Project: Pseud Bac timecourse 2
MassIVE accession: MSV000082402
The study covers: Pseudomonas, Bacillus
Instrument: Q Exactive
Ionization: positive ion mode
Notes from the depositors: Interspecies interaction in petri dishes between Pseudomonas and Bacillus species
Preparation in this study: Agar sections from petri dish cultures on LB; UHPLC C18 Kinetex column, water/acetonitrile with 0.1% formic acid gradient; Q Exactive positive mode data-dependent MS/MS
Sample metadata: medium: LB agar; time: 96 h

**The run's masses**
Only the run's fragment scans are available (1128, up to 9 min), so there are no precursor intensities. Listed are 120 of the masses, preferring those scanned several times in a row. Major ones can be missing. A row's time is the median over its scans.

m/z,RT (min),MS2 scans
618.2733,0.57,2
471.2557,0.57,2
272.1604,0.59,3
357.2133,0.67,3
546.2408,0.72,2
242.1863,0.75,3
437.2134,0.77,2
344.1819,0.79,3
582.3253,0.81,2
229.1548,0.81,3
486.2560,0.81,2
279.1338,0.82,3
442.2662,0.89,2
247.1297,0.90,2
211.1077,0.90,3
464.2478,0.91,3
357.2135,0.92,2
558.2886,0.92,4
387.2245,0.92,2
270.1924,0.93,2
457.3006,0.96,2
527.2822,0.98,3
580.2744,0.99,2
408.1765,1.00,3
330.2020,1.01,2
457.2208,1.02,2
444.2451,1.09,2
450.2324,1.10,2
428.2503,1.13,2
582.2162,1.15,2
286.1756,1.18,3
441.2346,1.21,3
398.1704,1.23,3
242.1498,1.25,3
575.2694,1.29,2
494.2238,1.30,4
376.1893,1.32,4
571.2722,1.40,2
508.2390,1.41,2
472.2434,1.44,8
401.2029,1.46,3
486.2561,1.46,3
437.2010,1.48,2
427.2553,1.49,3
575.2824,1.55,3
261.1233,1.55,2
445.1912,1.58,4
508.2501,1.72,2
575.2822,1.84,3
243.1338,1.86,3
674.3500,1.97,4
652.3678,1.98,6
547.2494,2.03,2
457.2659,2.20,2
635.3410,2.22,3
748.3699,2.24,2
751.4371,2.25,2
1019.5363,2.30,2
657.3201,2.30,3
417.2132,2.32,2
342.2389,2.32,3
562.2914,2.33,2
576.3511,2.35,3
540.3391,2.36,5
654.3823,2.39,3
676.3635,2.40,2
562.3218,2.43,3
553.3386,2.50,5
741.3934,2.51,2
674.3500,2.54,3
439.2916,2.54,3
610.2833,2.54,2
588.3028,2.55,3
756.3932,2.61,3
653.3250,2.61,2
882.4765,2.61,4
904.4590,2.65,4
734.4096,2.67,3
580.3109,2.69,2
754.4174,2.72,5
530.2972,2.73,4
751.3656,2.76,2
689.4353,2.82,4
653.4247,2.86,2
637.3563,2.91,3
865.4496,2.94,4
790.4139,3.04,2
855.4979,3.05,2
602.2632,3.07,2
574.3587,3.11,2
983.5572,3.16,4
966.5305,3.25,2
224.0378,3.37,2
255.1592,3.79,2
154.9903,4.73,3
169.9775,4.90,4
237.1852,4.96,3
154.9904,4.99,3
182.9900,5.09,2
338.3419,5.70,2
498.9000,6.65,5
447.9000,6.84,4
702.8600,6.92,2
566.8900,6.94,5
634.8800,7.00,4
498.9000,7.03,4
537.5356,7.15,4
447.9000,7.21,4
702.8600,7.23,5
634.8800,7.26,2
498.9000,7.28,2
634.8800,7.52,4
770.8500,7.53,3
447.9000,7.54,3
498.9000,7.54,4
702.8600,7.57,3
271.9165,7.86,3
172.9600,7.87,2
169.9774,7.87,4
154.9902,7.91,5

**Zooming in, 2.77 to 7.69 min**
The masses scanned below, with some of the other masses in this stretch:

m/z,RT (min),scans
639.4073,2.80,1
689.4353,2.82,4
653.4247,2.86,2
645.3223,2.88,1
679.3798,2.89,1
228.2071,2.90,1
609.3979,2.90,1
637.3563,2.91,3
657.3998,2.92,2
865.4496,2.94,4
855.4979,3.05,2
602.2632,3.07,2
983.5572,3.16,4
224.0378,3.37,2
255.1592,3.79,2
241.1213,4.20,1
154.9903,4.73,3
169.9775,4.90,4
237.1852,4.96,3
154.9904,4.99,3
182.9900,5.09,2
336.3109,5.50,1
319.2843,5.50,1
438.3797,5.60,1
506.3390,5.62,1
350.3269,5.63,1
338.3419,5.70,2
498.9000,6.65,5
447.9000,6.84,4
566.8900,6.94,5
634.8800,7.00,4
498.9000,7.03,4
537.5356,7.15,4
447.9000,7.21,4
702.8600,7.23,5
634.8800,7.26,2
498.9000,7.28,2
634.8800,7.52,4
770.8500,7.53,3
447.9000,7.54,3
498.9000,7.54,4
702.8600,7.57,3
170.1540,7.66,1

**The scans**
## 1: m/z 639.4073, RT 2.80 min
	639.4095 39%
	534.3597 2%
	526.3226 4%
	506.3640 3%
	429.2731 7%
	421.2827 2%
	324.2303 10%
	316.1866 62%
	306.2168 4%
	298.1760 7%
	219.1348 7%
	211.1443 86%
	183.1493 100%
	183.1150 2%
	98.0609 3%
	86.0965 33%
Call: Likely formula C31H54N6O8 ([M+H]+, ion C31H55N6O8+). (p = 0.99). Class: Polypeptides.
Peaks: m/z 639.4095 C31H55N6O8+ precursor; m/z 316.1866 C14H26N3O5+; m/z 298.1760 C14H24N3O4+; m/z 211.1443 C11H19N2O2+; m/z 183.1493 C10H19N2O+; m/z 86.0965 C5H12N+

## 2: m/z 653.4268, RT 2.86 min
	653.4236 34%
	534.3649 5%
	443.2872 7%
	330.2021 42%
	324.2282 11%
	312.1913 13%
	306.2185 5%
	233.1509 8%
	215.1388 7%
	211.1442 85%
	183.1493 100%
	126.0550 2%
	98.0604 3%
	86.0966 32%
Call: Likely formula C32H56N6O8 ([M+H]+, ion C32H57N6O8+). (p = 0.99). Class: Polypeptides.
Peaks: m/z 653.4236 C32H57N6O8+ precursor; m/z 534.3649 C28H48N5O5+; m/z 443.2872 C21H39N4O6+; m/z 330.2021 C15H28N3O5+; m/z 324.2282 C17H30N3O3+; m/z 312.1913 C15H26N3O4+; m/z 306.2185 C17H28N3O2+; m/z 233.1509 C11H17N6+; m/z 215.1388 C10H19N2O3+; m/z 211.1442 C11H19N2O2+; m/z 183.1493 C10H19N2O+; m/z 86.0966 C5H12N+

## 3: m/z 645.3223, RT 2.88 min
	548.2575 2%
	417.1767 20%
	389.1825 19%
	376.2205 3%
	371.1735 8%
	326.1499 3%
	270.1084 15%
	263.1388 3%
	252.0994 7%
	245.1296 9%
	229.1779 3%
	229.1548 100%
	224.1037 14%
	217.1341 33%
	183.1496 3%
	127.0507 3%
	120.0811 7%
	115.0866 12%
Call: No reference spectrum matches. No formula scored well. Small ions: 120.0811 C8H10N+, 115.0866 C5H11N2O+.

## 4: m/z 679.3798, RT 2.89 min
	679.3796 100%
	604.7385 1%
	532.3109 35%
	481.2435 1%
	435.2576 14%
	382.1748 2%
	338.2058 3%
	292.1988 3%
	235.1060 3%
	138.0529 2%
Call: Likely CC(C)C(N)C(=O)NC(C(=O)NC(C(=O)N1CCCC1C(=O)N1CCCC1C(=O)NC(Cc1ccccc1)C(=O)O)C(C)C)C(C)C or a close isomer (C34H52N6O7, [M+Na]+). (p = 0.76).
Peaks: m/z 679.3796 C34H52N6NaO7+ precursor; m/z 338.2058 C15H29N3NaO4+; m/z 235.1060 C10H16N2NaO3+; m/z 138.0529 C5H9NNaO2+

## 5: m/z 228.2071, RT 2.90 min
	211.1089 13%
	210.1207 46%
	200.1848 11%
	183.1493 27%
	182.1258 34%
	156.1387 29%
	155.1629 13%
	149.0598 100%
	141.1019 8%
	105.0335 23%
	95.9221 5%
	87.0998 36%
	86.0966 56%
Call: Tentative composition C12H26N3O+. This scan alone may not settle the call.

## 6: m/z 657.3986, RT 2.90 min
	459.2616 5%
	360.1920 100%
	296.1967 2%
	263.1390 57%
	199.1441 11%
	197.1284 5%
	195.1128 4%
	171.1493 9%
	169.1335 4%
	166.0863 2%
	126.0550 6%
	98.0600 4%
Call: Elutes with scan 4, and together they fit one molecule, C34H52N6O7, as [M+Na]+ there and [M+H]+ here. Likely CC(C)C(N)C(=O)NC(C(=O)NC(C(=O)N1CCCC1C(=O)N1CCCC1C(=O)NC(Cc1ccccc1)C(=O)O)C(C)C)C(C)C or a close isomer (C34H52N6O7, [M+H]+). (p = 0.72). Class: Polypeptides.
Peaks: m/z 360.1920 C19H26N3O4+; m/z 263.1390 C14H19N2O3+; m/z 199.1441 C10H19N2O2+; m/z 197.1284 C10H17N2O2+; m/z 171.1493 C9H19N2O+; m/z 169.1335 C9H17N2O+; m/z 126.0550 C6H8NO2+; m/z 98.0600 C5H8NO+

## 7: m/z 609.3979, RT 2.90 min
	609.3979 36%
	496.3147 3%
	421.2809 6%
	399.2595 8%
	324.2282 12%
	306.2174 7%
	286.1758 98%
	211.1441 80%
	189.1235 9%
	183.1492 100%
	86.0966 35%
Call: Likely formula C30H52N6O7 ([M+H]+, ion C30H53N6O7+). (p = 0.95).
Peaks: m/z 609.3979 C30H53N6O7+ precursor; m/z 421.2809 C22H37N4O4+; m/z 399.2595 C19H35N4O5+; m/z 324.2282 C17H30N3O3+; m/z 306.2174 C17H28N3O2+; m/z 286.1758 C13H24N3O4+; m/z 211.1441 C11H19N2O2+; m/z 189.1235 C8H17N2O3+; m/z 183.1492 C10H19N2O+; m/z 86.0966 C5H12N+

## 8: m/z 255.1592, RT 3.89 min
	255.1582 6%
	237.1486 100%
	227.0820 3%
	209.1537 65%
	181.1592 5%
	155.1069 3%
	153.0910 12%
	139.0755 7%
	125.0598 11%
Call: Likely formula C14H22O4 ([M+H]+, ion C14H23O4+). (p = 0.99).
Peaks: m/z 255.1582 C14H23O4+ precursor; m/z 237.1486 C14H21O3+ (H2O lost); m/z 209.1537 C13H21O2+ (CH2O2 lost); m/z 181.1592 C12H21O+ (C2H2O3 lost); m/z 153.0910 C9H13O2+; m/z 139.0755 C8H11O2+; m/z 125.0598 C7H9O2+

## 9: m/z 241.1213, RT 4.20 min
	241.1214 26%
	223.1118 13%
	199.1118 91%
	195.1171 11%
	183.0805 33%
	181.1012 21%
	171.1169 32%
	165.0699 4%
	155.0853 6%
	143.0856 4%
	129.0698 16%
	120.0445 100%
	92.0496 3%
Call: Composition C16H17O2+; not identified further. (p = 1.00).
Peaks: m/z 241.1214 C16H17O2+ precursor; m/z 223.1118 C16H15O+ (H2O lost); m/z 199.1118 C14H15O+ (C2H2O lost); m/z 195.1171 C15H15+ (CH2O2 lost); m/z 183.0805 C13H11O+ (C3H6O lost); m/z 181.1012 C14H13+ (C2H4O2 lost); m/z 171.1169 C13H15+ (C3H2O2 lost); m/z 155.0853 C12H11+ (C4H6O2 lost); m/z 143.0856 C11H11+ (C5H6O2 lost); m/z 129.0698 C10H9+

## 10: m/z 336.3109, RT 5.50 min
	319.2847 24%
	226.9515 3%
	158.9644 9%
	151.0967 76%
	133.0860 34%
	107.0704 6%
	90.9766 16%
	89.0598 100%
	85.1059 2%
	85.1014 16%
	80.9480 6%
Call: Likely Triethylene Glycol Monododecyl Ether, CCCCCCCCCCCCOCCOCCOCCO or a close isomer (C18H38O4, [M+NH4]+). (p = 0.71).
Peaks: m/z 319.2847 C18H39O4+ (NH3 lost); m/z 151.0967 C6H15O4+; m/z 107.0704 C4H11O3+; m/z 85.1014 C6H13+

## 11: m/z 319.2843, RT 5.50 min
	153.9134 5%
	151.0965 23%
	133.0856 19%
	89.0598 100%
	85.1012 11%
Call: Comes out with scan 10, and together they fit one molecule, C18H38O4, as [M+NH4]+ there and [M+H]+ here. So this ion is probably C18H39O4+.
Peaks: m/z 151.0965 C6H15O4+; m/z 85.1012 C6H13+

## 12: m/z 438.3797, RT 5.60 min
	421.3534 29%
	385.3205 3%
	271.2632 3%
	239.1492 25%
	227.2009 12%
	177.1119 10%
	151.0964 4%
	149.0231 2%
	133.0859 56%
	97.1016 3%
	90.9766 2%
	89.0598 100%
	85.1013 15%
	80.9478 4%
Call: Likely formula C23H48O6 ([M+NH4]+, ion C23H52NO6+). (p = 0.97). Class: Organooxygen compounds.
Peaks: m/z 421.3534 C23H49O6+ (NH3 lost); m/z 239.1492 C10H23O6+; m/z 227.2009 C14H27O2+; m/z 151.0964 C6H15O4+; m/z 85.1013 C6H13+

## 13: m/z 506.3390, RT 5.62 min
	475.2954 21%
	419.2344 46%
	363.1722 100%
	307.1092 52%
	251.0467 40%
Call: Formula only (level 4): C29H48NO4P, [M+H]+.
Peaks: m/z 475.2954 C28H44O4P+ (CH5N lost); m/z 419.2344 C24H36O4P+ (C5H13N lost); m/z 363.1722 C20H28O4P+; m/z 307.1092 C16H20O4P+; m/z 251.0467 C12H12O4P+

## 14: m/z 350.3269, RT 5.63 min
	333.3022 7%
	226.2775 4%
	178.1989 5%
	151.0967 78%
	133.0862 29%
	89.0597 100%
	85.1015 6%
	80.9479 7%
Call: Likely formula C19H40O4 ([M+NH4]+, ion C19H44NO4+). (p = 0.93). Class: Organooxygen compounds.
Peaks: m/z 151.0967 C6H15O4+; m/z 85.1015 C6H13+
Structure candidates for C19H40O4 [M+NH4]+, most likely first: 2-[2-(2-tridecoxyethoxy)ethoxy]ethanol, CCCCCCCCCCCCCOCCOCCOCCO, p=0.50; 2-[2-(2-tridecan-2-yloxyethoxy)ethoxy]ethanol, CCCCCCCCCCCC(C)OCCOCCOCCO, p=0.09; not listed, p=0.41

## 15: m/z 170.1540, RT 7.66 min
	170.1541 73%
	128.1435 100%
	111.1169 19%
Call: Likely formula C10H19NO ([M+H]+, ion C10H20NO+). (p = 0.92).
Peaks: m/z 170.1541 C10H20NO+ precursor; m/z 128.1435 C8H18N+ (C2H2O lost); m/z 111.1169 C8H15+ (C2H5NO lost)

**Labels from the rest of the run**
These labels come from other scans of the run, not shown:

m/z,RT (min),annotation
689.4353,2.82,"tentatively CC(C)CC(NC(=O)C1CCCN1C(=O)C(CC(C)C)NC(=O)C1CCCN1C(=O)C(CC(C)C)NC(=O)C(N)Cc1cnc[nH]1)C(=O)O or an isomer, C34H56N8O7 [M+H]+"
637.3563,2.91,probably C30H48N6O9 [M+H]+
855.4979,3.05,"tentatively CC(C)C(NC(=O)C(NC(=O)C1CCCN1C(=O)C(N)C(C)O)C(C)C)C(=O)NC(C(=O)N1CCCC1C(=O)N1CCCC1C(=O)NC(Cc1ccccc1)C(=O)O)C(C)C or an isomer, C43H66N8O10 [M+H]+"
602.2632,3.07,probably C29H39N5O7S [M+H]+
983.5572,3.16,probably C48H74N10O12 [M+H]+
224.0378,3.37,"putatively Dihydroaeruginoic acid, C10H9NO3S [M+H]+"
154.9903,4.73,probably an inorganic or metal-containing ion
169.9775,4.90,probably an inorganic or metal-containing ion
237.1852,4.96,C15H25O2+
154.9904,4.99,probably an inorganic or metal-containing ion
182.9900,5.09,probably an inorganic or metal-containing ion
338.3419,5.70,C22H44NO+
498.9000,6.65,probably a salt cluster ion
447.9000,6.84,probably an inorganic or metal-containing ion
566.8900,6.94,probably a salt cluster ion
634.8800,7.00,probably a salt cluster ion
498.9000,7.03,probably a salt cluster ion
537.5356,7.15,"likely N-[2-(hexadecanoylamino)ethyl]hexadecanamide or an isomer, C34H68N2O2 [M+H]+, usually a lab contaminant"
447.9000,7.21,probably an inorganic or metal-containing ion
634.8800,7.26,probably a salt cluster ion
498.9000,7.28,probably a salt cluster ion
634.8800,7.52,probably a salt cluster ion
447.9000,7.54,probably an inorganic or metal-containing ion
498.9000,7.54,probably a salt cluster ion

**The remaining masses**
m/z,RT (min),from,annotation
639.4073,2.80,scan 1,probably C31H54N6O8 [M+H]+
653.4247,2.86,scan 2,probably C32H56N6O8 [M+H]+
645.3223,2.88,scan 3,unknown
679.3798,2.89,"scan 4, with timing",probably [M+Na]+ of the molecule that gives 657.3998 (C34H52N6O7)
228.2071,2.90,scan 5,tentatively C12H26N3O+
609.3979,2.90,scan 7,probably C30H52N6O7 [M+H]+
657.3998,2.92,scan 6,"likely CC(C)C(N)C(=O)NC(C(=O)NC(C(=O)N1CCCC1C(=O)N1CCCC1C(=O)NC(Cc1ccccc1)C(=O)O)C(C)C)C(C)C or an isomer, C34H52N6O7 [M+H]+"
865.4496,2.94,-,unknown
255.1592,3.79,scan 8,probably C14H22O4 [M+H]+
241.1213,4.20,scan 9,C16H17O2+
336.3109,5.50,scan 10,"likely Triethylene Glycol Monododecyl Ether or an isomer, C18H38O4 [M+NH4]+, usually a lab contaminant"
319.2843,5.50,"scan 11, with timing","probably [M+H]+ of the molecule that gives 336.3109 (likely Triethylene Glycol Monododecyl Ether or an isomer), usually a lab contaminant"
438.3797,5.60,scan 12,probably C23H48O6 [M+NH4]+
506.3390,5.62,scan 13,probably C29H48NO4P [M+H]+
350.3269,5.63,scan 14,probably C19H40O4 [M+NH4]+
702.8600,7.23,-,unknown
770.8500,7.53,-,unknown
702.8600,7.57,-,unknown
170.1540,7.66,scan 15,probably C10H19NO [M+H]+

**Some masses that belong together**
- At 2.92 min, 2 masses probably come from one molecule, likely CC(C)C(N)C(=O)NC(C(=O)NC(C(=O)N1CCCC1C(=O)N1CCCC1C(=O)NC(Cc1ccccc1)C(=O)O)C(C)C)C(C)C or an isomer (C34H52N6O7): 657.3998 [M+H]+ and 679.3798 [M+Na]+.
- At 5.50 min, 2 masses probably come from one molecule, likely Triethylene Glycol Monododecyl Ether or an isomer (C18H38O4), usually a lab contaminant: 336.3109 [M+NH4]+ and 319.2843 [M+H]+.